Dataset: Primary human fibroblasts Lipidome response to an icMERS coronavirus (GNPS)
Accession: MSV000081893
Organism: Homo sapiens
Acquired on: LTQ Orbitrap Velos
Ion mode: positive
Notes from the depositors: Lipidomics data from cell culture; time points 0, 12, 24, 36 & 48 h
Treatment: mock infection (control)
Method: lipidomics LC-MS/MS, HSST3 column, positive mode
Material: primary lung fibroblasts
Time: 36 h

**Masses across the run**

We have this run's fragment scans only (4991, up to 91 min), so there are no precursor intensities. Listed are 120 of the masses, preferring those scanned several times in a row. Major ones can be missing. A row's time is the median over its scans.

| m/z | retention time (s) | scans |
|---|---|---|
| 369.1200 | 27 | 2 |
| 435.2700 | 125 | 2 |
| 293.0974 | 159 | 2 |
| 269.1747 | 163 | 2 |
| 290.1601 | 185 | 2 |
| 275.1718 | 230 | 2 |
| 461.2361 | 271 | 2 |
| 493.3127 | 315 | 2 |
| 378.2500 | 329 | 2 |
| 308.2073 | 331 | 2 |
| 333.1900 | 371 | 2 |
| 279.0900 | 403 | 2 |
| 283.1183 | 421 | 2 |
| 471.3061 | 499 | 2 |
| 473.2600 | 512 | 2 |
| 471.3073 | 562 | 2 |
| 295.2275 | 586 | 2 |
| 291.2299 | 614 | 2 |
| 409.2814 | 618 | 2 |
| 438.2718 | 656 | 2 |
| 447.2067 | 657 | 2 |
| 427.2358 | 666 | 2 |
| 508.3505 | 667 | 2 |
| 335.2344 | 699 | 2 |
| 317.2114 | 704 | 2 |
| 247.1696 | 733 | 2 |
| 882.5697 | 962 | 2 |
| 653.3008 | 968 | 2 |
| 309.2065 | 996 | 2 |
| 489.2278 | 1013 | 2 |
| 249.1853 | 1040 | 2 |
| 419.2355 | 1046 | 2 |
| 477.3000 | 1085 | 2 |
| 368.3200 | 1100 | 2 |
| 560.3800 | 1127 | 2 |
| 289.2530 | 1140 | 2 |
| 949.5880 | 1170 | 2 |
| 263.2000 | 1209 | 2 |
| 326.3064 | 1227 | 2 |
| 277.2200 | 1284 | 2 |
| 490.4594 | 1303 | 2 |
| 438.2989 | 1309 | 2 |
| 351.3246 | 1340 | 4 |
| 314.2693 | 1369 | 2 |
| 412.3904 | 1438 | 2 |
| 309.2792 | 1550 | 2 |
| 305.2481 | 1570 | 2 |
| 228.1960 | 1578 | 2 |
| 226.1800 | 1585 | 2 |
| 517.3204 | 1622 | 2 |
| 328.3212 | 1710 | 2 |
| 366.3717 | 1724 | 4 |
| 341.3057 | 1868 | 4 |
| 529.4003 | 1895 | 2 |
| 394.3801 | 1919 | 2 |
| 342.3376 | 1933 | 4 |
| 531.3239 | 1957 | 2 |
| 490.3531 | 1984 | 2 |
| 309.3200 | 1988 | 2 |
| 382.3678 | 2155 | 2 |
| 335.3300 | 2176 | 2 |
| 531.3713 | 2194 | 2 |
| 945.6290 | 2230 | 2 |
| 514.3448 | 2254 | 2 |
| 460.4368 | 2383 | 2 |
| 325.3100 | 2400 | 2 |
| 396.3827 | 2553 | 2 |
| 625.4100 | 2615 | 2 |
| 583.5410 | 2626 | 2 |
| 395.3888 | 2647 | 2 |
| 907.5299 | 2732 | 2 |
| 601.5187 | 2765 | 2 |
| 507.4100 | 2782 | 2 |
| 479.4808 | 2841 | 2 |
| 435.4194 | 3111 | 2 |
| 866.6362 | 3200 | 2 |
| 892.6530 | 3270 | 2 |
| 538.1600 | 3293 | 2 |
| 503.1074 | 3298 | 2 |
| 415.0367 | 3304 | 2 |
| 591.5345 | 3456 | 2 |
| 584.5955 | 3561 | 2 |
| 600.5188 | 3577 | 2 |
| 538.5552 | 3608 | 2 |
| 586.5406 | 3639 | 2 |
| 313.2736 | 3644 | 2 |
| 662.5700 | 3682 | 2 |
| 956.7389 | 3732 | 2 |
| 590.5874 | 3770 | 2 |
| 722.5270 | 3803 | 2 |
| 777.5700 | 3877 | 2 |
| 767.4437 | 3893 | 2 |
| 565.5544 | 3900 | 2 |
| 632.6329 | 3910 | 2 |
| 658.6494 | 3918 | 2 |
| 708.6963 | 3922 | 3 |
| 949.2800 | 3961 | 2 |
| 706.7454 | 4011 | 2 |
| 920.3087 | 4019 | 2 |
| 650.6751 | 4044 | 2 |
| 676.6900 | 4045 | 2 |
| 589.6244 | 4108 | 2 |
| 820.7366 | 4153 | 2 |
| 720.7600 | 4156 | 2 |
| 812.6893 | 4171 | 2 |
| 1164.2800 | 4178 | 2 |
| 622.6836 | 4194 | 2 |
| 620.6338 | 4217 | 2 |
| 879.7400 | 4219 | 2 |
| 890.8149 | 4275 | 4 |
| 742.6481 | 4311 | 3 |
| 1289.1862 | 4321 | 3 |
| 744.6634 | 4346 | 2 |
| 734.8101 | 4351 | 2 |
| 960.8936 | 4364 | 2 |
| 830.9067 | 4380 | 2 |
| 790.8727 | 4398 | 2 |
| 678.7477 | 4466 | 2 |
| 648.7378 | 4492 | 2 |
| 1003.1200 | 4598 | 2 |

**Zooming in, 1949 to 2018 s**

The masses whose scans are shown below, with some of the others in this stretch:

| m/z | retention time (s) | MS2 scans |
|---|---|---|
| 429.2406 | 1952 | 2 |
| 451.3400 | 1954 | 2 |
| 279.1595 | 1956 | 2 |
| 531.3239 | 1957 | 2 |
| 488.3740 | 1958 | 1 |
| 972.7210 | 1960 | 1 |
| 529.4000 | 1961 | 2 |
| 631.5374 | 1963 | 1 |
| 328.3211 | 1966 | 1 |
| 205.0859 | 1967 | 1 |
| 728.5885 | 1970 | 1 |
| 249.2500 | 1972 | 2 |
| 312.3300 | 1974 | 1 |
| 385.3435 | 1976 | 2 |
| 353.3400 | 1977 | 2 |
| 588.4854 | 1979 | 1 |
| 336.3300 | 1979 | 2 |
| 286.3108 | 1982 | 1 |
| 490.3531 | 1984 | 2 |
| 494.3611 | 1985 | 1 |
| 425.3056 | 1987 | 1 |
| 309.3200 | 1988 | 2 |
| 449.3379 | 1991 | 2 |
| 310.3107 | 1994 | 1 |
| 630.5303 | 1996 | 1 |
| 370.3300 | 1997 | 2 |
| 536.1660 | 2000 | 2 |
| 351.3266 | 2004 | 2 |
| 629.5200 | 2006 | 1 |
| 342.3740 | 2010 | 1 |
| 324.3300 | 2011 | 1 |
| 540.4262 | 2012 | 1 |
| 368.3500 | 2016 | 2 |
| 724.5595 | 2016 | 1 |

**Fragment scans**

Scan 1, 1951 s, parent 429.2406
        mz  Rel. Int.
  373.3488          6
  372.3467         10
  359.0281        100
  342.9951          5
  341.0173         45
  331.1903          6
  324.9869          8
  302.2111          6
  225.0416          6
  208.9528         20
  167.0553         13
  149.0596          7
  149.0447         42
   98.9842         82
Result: Reads as siloxane background ion. Estimated probability 0.95.

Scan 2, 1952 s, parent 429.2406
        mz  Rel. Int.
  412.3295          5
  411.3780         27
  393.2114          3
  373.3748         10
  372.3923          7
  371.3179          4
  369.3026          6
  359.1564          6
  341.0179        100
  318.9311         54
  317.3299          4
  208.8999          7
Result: Reads as siloxane background ion. A better scan would help confirm this. Estimated probability 0.93.

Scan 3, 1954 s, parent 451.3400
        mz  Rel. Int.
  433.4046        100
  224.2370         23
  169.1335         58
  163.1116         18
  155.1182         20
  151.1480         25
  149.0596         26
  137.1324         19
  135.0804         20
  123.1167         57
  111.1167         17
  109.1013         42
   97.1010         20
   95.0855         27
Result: By mass alone: 151.1480 C11H19+, 137.1324 C10H17+, 123.1167 C9H15+, 111.1167 C8H15+, 109.1013 C8H13+, 97.1010 C7H13+, 95.0855 C7H11+.

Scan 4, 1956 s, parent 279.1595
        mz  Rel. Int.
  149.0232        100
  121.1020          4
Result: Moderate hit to Dibutyl phthalate, CCCCOC(=O)c1ccccc1C(=O)OCCCC; C16H22O4 as [M+H]+. The formula is firmer than the structure.
Annotated peaks: 149.0232 C8H5O3+ | 121.1020 C9H13+

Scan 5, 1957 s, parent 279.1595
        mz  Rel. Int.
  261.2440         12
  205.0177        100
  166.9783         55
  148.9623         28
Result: Ion formula C16H23O4+; adduct and structure open. A better scan would help confirm this. Some main peaks are unassigned, so the spectrum may be mixed.

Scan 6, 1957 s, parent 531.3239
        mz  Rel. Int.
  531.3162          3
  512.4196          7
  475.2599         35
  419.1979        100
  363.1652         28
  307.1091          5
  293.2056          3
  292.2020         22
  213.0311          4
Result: Tentative composition C31H48O5P+. Estimated probability 0.62.
Annotated peaks: 475.2599 C27H40O5P+ (C4H8 lost) | 419.1979 C23H32O5P+ | 307.1091 C16H20O4P+

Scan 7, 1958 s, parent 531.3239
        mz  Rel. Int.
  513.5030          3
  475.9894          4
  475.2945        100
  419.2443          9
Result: Tentative composition C34H39N6+. A better scan would help confirm this.

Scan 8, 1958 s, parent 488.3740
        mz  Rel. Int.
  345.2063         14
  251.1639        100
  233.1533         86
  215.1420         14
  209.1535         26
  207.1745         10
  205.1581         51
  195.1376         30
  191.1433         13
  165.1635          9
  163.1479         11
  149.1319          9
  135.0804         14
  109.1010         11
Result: Ion C30H50NO4+, likely [M+NH4]+ of C30H46O4; structure open. Estimated probability 0.97.
Annotated peaks: 345.2063 C21H29O4+ | 251.1639 C15H23O3+ | 233.1533 C15H21O2+ | 215.1420 C15H19O+ | 209.1535 C13H21O2+ | 207.1745 C14H23O+ | 205.1581 C14H21O+ | 195.1376 C12H19O2+ | 191.1433 C13H19O+ | 165.1635 C12H21+ | 163.1479 C12H19+ | 149.1319 C11H17+ | 135.0804 C9H11O+ | 109.1010 C8H13+

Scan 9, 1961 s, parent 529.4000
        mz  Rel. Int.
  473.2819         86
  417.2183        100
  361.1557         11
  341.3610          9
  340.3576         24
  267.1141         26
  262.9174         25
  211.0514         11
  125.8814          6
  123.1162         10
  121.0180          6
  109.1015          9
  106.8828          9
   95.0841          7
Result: Tentative composition C32H53N2O4+. A better scan would help confirm this. Some main peaks are unassigned, so the spectrum may be mixed.

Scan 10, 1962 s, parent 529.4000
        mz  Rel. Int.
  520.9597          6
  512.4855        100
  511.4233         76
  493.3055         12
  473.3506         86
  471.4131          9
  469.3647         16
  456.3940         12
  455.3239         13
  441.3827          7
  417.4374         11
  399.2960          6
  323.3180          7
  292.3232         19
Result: Tentative composition C32H53N2O4+. A better scan would help confirm this.

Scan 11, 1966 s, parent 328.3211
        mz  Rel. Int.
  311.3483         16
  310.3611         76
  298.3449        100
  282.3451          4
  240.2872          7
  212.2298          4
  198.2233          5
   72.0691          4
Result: Ion formula C20H42NO2+; adduct and structure open. A better scan would help confirm this.

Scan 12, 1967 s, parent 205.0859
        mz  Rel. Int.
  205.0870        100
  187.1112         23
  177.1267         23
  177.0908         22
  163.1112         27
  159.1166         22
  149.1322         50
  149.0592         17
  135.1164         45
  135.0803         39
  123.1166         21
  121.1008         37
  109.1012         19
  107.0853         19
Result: Ion formula C12H13O3+; adduct and structure open.

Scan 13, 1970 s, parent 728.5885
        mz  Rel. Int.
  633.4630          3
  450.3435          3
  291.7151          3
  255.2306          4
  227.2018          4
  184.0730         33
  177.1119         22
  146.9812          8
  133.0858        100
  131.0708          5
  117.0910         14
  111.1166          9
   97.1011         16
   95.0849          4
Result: By mass alone: 111.1166 C8H15+, 97.1011 C7H13+.

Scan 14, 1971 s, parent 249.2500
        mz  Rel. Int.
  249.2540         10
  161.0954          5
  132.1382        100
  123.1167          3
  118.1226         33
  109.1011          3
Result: Not annotated.

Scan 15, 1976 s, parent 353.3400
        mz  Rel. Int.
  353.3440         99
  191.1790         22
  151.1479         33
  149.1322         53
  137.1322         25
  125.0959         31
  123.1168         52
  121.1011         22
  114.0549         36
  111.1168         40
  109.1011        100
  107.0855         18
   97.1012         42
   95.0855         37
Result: Ion C23H45O2+, likely [M+H]+ of C23H44O2; structure open. Estimated probability 0.90.
Annotated peaks: 353.3440 C23H45O2+ precursor | 191.1790 C14H23+ | 151.1479 C11H19+ | 149.1322 C11H17+ | 137.1322 C10H17+ | 125.0959 C8H13O+ | 123.1168 C9H15+ | 121.1011 C9H13+ | 111.1168 C8H15+ | 109.1011 C8H13+ | 107.0855 C8H11+ | 97.1012 C7H13+ | 95.0855 C7H11+

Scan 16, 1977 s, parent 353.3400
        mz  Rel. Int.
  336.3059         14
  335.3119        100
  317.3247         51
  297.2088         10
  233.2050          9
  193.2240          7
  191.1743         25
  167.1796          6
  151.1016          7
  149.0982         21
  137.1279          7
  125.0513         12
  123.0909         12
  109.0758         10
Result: Ion formula C23H45O2+; adduct and structure open. A better scan would help confirm this. Some main peaks are unassigned, so the spectrum may be mixed.

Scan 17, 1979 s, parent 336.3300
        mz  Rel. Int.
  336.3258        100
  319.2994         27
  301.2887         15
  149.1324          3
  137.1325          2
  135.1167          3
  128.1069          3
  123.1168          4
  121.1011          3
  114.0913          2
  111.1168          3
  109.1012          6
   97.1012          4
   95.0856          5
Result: By mass alone: 135.1167 C10H15+, 123.1168 C9H15+, 121.1011 C9H13+, 111.1168 C8H15+, 109.1012 C8H13+, 97.1012 C7H13+, 95.0856 C7H11+.

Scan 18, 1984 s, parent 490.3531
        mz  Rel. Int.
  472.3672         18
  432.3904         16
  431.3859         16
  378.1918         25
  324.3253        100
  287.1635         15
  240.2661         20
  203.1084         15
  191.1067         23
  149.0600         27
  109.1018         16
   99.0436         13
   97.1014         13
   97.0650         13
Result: By mass alone: 109.1018 C8H13+, 97.1014 C7H13+. Ranked ion formulas (unconfirmed): C29H48NO5+, score 0.33.

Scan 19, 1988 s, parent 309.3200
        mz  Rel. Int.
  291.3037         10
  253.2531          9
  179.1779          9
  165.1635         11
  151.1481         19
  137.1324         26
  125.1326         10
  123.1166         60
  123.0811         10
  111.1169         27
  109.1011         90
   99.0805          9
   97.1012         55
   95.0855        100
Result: By mass alone: 109.1011 C8H13+, 97.1012 C7H13+, 95.0855 C7H11+.

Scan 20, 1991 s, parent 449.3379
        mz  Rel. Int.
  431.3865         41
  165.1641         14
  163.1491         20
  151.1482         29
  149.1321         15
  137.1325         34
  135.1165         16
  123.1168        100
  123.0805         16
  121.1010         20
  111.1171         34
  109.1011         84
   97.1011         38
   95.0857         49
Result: By mass alone: 165.1641 C12H21+, 163.1491 C12H19+, 151.1482 C11H19+, 149.1321 C11H17+, 137.1325 C10H17+, 135.1165 C10H15+, 123.1168 C9H15+, 121.1010 C9H13+, 111.1171 C8H15+, 109.1011 C8H13+, 97.1011 C7H13+, 95.0857 C7H11+. Ranked ion formulas (unconfirmed): C26H45N2O4+, score 0.46.

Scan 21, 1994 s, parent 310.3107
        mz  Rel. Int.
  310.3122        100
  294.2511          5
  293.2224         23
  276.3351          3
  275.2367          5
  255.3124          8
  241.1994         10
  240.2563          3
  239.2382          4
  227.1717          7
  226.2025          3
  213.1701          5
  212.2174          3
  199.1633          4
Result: Tentative composition C20H40NO+.

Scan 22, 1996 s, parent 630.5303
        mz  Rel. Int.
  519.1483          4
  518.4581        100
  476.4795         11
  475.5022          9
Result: Tentative composition C36H72NO7+. Estimated probability 0.68.
Annotated peaks: 518.4581 C33H60NO3+ | 476.4795 C32H62NO+

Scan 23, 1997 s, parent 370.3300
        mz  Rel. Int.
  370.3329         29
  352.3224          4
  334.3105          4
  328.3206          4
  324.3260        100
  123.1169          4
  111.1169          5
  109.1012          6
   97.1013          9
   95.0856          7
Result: Ion C22H44NO3+, likely [M+H]+ of C22H43NO3; structure open. Estimated probability 0.98.
Annotated peaks: 370.3329 C22H44NO3+ precursor | 352.3224 C22H42NO2+ (H2O lost) | 328.3206 C20H42NO2+ (C2H2O lost) | 324.3260 C21H42NO+ (CH2O2 lost) | 111.1169 C8H15+ | 109.1012 C8H13+ | 97.1013 C7H13+ | 95.0856 C7H11+
Possible structures for C22H43NO3 [M+H]+ (probability): 2-acetamidoicosanoic acid, CCCCCCCCCCCCCCCCCCC(NC(C)=O)C(=O)O (0.16) | CCCCCCCCCCCCCCCCCN1CC(O)CC1C(=O)O (0.05) | none of these (0.79)

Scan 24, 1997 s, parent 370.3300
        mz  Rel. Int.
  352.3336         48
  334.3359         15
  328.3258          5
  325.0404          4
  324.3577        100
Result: Ion formula C22H44NO3+; adduct and structure open. A better scan would help confirm this. Some main peaks are unassigned, so the spectrum may be mixed.

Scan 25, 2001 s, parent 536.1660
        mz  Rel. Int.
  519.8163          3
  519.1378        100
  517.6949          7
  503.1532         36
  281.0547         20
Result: Reads as siloxane background ion. A better scan would help confirm this. Estimated probability 0.93.

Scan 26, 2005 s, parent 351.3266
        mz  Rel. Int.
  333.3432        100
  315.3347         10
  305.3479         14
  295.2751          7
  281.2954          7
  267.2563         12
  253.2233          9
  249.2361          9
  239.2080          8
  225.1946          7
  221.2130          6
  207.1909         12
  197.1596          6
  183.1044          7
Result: Ion formula C23H43O2+; adduct and structure open. A better scan would help confirm this. Some main peaks are unassigned, so the spectrum may be mixed.

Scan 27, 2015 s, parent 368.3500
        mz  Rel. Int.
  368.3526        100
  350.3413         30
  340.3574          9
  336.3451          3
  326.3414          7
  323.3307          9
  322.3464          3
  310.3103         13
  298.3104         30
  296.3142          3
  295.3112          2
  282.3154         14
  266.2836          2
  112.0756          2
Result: Tentative composition C23H46NO2+. A better scan would help confirm this. Estimated probability 0.81.
Annotated peaks: 368.3526 C23H46NO2+ precursor | 350.3413 C23H44NO+ (H2O lost) | 340.3574 C22H46NO+ (CO lost) | 326.3414 C21H44NO+ (C2H2O lost) | 323.3307 C22H43O+ (CH3NO lost) | 322.3464 C22H44N+ (CH2O2 lost) | 310.3103 C20H40NO+ (C3H6O lost) | 298.3104 C19H40NO+ (C4H6O lost) | 282.3154 C19H40N+ (C4H6O2 lost) | 266.2836 C18H36N+ | 112.0756 C6H10NO+

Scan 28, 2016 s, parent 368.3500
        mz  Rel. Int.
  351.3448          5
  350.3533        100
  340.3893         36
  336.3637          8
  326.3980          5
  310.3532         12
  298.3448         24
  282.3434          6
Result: Tentative composition C23H46NO2+. A better scan would help confirm this. Some main peaks are unassigned, so the spectrum may be mixed.

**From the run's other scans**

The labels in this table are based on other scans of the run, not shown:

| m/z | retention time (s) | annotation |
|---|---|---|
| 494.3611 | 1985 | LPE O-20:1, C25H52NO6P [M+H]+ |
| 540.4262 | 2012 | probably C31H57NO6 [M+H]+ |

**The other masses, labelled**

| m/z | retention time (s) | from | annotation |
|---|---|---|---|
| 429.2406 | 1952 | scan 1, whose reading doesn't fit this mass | unknown |
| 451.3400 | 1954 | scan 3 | unknown |
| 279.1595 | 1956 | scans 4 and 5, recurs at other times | tentatively Dibutyl phthalate or an isomer, C16H22O4 [M+H]+, usually a lab contaminant (perhaps background, or a peak's tail) |
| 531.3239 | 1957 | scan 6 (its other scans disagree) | tentatively C31H48O5P+ |
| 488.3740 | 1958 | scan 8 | probably C30H46O4 [M+NH4]+ |
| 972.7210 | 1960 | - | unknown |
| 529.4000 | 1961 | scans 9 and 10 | tentatively C32H53N2O4+ (the spectrum may be mixed) |
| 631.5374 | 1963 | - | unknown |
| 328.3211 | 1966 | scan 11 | probably C20H42NO2+ |
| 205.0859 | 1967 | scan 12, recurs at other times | probably C12H13O3+ (perhaps background, or a peak's tail) |
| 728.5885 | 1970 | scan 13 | unknown |
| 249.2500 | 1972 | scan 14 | unknown |
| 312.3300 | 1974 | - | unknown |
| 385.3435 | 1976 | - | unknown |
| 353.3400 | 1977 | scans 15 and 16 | probably C23H44O2 [M+H]+ |
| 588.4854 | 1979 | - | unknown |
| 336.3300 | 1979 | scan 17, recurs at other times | unknown (perhaps background, or a peak's tail) |
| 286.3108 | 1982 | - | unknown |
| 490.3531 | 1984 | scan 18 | unknown |
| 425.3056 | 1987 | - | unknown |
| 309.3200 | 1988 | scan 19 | unknown |
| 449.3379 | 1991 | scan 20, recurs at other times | unknown (perhaps background, or a peak's tail) |
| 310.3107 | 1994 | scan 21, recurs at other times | tentatively C20H40NO+ (perhaps background, or a peak's tail) |
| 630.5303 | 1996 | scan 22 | tentatively C36H72NO7+ |
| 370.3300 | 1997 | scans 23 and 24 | probably C22H43NO3 [M+H]+ |
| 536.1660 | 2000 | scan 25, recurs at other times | probably a siloxane background ion (perhaps background, or a peak's tail) |
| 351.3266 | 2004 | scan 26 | probably C23H43O2+ (the spectrum may be mixed) |
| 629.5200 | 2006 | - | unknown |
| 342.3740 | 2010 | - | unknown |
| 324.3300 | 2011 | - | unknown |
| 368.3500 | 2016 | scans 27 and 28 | tentatively C23H46NO2+ |
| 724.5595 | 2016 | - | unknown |